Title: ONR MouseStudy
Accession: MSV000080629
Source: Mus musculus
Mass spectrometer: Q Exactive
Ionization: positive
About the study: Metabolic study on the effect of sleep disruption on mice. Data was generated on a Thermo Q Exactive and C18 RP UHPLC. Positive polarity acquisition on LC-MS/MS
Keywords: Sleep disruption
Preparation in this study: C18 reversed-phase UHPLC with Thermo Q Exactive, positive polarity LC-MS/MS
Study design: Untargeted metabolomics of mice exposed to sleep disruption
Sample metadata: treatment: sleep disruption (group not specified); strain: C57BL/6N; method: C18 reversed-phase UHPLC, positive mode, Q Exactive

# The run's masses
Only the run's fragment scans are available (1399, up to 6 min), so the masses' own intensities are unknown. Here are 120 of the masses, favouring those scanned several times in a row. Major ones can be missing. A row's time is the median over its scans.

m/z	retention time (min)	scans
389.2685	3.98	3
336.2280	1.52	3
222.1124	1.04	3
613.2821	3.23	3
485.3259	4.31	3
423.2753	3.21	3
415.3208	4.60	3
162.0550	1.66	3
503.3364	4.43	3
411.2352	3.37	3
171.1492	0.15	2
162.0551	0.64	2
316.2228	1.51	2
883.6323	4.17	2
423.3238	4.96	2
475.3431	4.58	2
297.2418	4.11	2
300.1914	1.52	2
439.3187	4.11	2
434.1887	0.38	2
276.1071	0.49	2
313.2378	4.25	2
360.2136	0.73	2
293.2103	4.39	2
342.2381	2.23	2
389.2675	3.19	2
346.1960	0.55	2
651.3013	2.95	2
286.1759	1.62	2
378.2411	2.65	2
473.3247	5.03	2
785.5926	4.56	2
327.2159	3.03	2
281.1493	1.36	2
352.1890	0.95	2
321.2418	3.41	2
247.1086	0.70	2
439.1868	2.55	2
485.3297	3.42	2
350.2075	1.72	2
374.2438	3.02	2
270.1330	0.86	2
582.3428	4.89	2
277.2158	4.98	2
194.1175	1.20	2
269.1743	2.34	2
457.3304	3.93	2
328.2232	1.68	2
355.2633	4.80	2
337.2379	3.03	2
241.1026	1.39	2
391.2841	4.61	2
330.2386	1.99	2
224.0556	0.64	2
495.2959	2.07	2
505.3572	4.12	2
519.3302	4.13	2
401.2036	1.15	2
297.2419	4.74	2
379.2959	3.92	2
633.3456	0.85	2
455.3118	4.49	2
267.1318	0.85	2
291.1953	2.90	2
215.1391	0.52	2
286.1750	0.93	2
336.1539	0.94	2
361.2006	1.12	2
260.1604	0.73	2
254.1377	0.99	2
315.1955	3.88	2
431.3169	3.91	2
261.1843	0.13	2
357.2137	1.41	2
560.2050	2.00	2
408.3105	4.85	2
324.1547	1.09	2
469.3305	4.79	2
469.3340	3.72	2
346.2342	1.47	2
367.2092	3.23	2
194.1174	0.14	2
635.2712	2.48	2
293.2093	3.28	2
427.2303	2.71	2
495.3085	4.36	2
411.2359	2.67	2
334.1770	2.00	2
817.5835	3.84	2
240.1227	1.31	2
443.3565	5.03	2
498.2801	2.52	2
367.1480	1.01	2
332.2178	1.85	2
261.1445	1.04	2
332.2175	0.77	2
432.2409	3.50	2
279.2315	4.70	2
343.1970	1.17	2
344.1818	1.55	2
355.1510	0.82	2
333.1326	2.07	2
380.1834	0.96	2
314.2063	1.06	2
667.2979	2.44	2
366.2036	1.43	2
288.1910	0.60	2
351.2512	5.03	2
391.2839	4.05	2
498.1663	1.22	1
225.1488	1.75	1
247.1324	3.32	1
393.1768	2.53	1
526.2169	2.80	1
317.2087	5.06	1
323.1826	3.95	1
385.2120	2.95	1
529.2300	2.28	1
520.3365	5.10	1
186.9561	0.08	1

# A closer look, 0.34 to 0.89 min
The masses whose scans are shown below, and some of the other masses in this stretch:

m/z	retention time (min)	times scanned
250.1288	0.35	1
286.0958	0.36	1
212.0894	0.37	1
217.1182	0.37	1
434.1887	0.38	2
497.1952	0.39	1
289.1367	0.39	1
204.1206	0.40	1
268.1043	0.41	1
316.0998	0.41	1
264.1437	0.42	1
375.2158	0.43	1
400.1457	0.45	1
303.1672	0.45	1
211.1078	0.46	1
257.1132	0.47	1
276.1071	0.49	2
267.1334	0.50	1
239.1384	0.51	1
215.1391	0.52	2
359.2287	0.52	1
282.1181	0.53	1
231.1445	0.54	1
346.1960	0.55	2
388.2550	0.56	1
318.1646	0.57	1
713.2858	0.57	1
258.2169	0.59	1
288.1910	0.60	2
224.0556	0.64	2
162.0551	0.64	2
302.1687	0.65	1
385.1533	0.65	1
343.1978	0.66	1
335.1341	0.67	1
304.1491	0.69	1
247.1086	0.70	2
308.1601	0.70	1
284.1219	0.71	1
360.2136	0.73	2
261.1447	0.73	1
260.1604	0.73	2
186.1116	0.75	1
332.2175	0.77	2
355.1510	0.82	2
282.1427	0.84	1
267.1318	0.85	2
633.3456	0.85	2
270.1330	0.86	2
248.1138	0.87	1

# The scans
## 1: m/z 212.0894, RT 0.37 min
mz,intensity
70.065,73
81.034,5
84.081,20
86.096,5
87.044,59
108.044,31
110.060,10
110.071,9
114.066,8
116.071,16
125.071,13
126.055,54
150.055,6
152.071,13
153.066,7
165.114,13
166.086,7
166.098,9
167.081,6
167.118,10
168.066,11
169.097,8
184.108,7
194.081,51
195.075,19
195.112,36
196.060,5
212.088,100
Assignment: Likely formula C8H15NO4 ([M+Na]+, ion C8H15NNaO4+). Another ion of the same compound would help confirm this.

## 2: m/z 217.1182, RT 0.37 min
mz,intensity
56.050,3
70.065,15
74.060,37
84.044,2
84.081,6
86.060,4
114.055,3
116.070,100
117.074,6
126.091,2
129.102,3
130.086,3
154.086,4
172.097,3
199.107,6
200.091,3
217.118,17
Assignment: C9H16N2O4, seen as [M+H]+. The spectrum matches H-thr-pro-oh, CC(O)C(N)C(=O)N1CCCC1C(=O)O (MSI level 2). Belongs to Organic acids and derivatives / Carboxylic acids and derivatives.

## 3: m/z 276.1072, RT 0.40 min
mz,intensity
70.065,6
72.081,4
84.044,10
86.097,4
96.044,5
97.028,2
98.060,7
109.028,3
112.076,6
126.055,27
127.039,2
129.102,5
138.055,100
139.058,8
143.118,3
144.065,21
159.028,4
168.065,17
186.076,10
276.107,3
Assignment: Ion formula C11H18NO7+; adduct and structure open. Class: Organooxygen compounds.

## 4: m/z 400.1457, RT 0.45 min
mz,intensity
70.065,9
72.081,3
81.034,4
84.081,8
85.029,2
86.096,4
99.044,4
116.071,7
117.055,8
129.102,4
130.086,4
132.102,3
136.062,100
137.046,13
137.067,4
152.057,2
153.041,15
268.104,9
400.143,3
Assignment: Likely formula C15H21N5O8 ([M+H]+, ion C15H22N5O8+). Class: Purine nucleosides.
Possible structures for C15H21N5O8 [M+H]+ (probability): 15% Nc1ncnc2c1ncn2C1OC(COC2OC(CO)C(O)C2O)C(O)C1O; 11% Nc1ncnc2c1ncn2C1OC(CO)C(O)C1OC1OC(CO)C(O)C1O; 4% Nc1ncnc2c1ncn2C1OC(CO)C(OC2OC(CO)C(O)C2O)C1O; 4% Nc1ncnc2c1ncn2C1OC(COC2OCC(O)C(O)C2O)C(O)C1O; 3% OCC1OC(Nc2ncnc3c2ncn3C2OC(CO)C(O)C2O)C(O)C1O; 63% not listed

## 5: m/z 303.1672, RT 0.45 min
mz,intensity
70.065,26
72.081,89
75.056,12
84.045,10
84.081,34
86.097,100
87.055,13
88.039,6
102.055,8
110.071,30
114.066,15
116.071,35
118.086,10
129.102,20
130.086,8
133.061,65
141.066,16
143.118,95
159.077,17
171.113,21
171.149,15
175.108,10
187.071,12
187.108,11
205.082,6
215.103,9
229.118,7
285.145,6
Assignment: Likely formula C12H22N4O5 ([M+H]+, ion C12H23N4O5+). Class: Polypeptides.

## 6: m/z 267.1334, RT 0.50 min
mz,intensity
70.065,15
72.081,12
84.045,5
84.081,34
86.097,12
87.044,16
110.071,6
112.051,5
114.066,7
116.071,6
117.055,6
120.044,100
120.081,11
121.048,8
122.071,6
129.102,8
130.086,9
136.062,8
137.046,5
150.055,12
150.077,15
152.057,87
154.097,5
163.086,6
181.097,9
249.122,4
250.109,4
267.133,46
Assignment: Likely formula C13H18N2O4 ([M+H]+, ion C13H19N2O4+).

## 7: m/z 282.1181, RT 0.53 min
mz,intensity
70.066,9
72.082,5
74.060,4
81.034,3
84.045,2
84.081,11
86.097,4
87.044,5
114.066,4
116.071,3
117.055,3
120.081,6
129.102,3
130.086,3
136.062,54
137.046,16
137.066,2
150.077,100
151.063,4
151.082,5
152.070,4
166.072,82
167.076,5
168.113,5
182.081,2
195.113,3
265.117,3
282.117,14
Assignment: Ion formula C11H16N5O4+; adduct and structure open. Class: Purine nucleosides.

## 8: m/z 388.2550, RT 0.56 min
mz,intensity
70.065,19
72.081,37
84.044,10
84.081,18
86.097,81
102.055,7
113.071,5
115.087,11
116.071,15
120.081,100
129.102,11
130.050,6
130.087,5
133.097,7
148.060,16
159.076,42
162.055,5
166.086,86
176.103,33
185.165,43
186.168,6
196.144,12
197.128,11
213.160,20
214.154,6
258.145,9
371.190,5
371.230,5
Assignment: Likely formula C17H33N5O5 ([M+H]+, ion C17H34N5O5+).
Possible structures for C17H33N5O5 [M+H]+ (probability): 14% CC(C)CC(N)C(=O)NC(C(=O)NC(CCCNC(N)=O)C(=O)O)C(C)C (in silico); 4% CCC(C)C(N)C(=O)NC(C(=O)NC(CCCNC(N)=O)C(=O)O)C(C)C (in silico); 82% not listed

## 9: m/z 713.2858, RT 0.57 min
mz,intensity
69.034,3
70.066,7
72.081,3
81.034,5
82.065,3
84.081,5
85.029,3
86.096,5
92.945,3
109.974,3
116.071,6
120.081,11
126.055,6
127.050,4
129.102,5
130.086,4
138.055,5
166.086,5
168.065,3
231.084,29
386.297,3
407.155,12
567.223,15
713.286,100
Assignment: Small ions: 126.055 C6H8NO2+, 120.081 C8H10N+, 116.071 C5H10NO2+, 81.034 C5H5O+, 70.066 C4H8N+. Often a marker: 120.081 (phenylalanine immonium), 70.066 (proline immonium); isomers are possible. Ranked ion formulas (unconfirmed): C23H49N6O17S+, score 0.13. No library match.

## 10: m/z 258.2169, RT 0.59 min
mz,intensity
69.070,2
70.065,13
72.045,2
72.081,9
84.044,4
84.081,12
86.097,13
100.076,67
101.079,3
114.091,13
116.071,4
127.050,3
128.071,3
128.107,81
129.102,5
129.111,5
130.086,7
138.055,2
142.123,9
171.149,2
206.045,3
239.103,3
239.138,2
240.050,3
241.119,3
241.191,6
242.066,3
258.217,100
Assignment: Ion formula probably C13H28N3O2+.

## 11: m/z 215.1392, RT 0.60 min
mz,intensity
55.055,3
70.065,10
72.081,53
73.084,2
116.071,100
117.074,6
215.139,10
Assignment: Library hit: Valylproline; C10H18N2O3; [M+H]+; CC(C)C(N)C(=O)N1CCCC1C(=O)O. Compound class: Carboxylic acids and derivatives.

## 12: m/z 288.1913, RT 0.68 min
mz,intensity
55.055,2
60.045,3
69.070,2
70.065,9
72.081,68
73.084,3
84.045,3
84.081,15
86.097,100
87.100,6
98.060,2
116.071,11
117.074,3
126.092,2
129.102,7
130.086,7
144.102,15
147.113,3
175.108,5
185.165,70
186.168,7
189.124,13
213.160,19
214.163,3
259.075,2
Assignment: Likely formula C13H25N3O4 ([M+H]+, ion C13H26N3O4+). Class: Polypeptides.

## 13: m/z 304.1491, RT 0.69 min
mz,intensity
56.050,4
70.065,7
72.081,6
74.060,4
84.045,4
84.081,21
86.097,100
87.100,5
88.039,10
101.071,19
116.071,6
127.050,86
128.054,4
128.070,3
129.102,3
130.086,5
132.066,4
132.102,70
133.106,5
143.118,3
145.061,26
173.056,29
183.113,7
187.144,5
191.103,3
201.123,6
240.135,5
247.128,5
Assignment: Likely formula C12H21N3O6 ([M+H]+, ion C12H22N3O6+).
Possible structures for C12H21N3O6 [M+H]+ (probability): 15% Gly-Asp-Ile, CCC(C)C(NC(=O)C(CC(=O)O)NC(=O)CN)C(=O)O; 7% Gly-Asp-Leu, CC(C)CC(NC(=O)C(CC(=O)O)NC(=O)CN)C(=O)O; 4% Asp-Gly-Leu, CC(C)CC(NC(=O)CNC(=O)C(N)CC(=O)O)C(=O)O; 74% not listed

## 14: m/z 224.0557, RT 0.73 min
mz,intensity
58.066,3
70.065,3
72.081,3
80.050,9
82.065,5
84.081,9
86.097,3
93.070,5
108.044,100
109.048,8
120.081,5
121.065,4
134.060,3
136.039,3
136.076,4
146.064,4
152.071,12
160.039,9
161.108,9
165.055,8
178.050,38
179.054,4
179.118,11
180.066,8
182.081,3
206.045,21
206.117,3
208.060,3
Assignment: Likely formula C10H9NO5 ([M+H]+, ion C10H10NO5+).
Possible structures for C10H9NO5 [M+H]+ (probability): 9% O=Cc1ccc2n1C(CC(=O)O)C(=O)OC2 (in silico); 4% O=C1C=CC(=NC(CC(=O)O)C(=O)O)C=C1 (in silico); 87% not listed

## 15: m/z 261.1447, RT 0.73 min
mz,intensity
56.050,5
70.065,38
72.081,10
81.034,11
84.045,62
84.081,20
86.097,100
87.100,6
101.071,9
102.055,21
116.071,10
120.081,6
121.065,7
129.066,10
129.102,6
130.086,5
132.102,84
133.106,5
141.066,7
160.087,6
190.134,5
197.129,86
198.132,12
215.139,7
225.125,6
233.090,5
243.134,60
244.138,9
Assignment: Likely formula C11H20N2O5 ([M+H]+, ion C11H21N2O5+). Class: Carboxylic acids and derivatives.
Possible structures for C11H20N2O5 [M+H]+ (probability): 19% Glu-Leu, CC(C)CC(NC(=O)C(N)CCC(=O)O)C(=O)O; 10% glutamylisoleucine, CCC(C)C(NC(=O)C(N)CCC(=O)O)C(=O)O; 71% not listed

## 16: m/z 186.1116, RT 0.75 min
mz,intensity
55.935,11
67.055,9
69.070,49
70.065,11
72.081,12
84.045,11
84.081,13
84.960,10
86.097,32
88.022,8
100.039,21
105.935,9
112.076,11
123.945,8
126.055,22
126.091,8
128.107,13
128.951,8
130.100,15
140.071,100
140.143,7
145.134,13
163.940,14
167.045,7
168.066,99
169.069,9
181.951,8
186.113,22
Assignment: Neutral losses: C2H6O to 140.071. Ion formula probably C9H16NO3+.

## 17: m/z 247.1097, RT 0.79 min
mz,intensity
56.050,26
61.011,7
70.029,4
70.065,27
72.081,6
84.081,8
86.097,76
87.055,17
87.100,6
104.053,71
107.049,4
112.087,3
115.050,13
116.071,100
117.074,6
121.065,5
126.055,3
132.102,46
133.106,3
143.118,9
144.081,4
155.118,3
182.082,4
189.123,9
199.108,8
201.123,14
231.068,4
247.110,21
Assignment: Likely Methionylproline, CSCCC(N)C(=O)N1CCCC1C(=O)O or a close isomer (C10H18N2O3S, [M+H]+). Class: Carboxylic acids and derivatives.

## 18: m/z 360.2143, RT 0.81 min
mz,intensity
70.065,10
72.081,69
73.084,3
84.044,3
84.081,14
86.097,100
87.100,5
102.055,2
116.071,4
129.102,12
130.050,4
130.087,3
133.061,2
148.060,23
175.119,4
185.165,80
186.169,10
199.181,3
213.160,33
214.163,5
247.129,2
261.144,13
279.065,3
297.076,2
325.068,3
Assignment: [M+H]+ of C16H29N3O6; a weak lead is Leu-Val-Glu, CC(C)CC(N)C(=O)NC(C(=O)NC(CCC(=O)O)C(=O)O)C(C)C or something close to it. Class: Polypeptides.
Possible structures for C16H29N3O6 [M+H]+ (probability): 8% Leu-Val-Glu, CC(C)CC(N)C(=O)NC(C(=O)NC(CCC(=O)O)C(=O)O)C(C)C; 6% Val-Leu-Glu, CC(C)CC(NC(=O)C(N)C(C)C)C(=O)NC(CCC(=O)O)C(=O)O; 86% not listed

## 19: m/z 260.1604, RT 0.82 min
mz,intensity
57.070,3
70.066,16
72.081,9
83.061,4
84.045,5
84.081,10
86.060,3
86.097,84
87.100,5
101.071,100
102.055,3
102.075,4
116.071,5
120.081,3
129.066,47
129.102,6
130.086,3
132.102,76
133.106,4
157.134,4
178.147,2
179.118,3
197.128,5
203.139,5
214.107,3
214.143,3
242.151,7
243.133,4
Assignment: Likely formula C11H21N3O4 ([M+H]+, ion C11H22N3O4+). Class: Carboxylic acids and derivatives.

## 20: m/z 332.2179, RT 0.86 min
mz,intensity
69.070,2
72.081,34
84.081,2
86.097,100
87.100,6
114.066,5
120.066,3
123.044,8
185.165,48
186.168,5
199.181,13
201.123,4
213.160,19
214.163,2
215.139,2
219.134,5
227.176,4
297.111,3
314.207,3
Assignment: Likely formula C15H29N3O5 ([M+H]+, ion C15H30N3O5+).
Possible structures for C15H29N3O5 [M+H]+ (probability): 9% Leu-Val-Thr, CC(C)CC(N)C(=O)NC(C(=O)NC(C(=O)O)C(C)O)C(C)C; 3% Ile-Val-Thr, CCC(C)C(N)C(=O)NC(C(=O)NC(C(=O)O)C(C)O)C(C)C; 88% not listed

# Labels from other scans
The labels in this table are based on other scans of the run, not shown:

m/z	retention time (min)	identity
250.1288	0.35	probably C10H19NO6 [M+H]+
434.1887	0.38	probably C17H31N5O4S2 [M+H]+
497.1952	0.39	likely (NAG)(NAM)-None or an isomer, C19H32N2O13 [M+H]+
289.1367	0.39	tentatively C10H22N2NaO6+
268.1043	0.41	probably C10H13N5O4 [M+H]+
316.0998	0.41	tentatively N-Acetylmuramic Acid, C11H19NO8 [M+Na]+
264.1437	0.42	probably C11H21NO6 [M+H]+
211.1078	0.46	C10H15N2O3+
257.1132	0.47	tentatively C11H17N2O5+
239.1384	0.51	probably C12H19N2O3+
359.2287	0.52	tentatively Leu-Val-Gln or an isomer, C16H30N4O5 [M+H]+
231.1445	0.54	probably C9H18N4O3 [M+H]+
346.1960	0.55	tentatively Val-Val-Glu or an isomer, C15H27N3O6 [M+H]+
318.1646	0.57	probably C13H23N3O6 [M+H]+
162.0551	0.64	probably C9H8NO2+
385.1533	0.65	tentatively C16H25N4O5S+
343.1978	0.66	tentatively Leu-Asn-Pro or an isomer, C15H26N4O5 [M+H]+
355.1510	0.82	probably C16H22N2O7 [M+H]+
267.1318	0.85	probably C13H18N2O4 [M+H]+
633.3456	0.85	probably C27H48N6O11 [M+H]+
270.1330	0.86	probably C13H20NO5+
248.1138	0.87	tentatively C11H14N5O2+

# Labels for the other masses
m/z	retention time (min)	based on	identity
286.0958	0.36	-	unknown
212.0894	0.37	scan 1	probably C8H15NO4 [M+Na]+
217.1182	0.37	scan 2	putatively H-thr-pro-oh, C9H16N2O4 [M+H]+
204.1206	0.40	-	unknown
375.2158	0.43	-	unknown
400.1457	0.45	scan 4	probably C15H21N5O8 [M+H]+
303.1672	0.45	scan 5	probably C12H22N4O5 [M+H]+
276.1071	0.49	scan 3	C11H18NO7+
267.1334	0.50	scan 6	probably C13H18N2O4 [M+H]+
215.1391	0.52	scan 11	putatively Valylproline, C10H18N2O3 [M+H]+
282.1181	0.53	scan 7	C11H16N5O4+
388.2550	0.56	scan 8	probably C17H33N5O5 [M+H]+
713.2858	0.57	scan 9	unknown
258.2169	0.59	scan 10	tentatively C13H28N3O2+
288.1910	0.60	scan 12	probably C13H25N3O4 [M+H]+
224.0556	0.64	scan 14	probably C10H9NO5 [M+H]+
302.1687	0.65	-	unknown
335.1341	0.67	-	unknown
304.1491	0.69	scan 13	probably C12H21N3O6 [M+H]+
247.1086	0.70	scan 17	likely Methionylproline or an isomer, C10H18N2O3S [M+H]+
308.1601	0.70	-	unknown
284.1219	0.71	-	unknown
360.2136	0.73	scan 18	tentatively Leu-Val-Glu or an isomer, C16H29N3O6 [M+H]+
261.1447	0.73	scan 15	probably C11H20N2O5 [M+H]+
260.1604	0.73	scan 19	probably C11H21N3O4 [M+H]+
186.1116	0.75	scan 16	tentatively C9H16NO3+
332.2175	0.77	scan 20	probably C15H29N3O5 [M+H]+
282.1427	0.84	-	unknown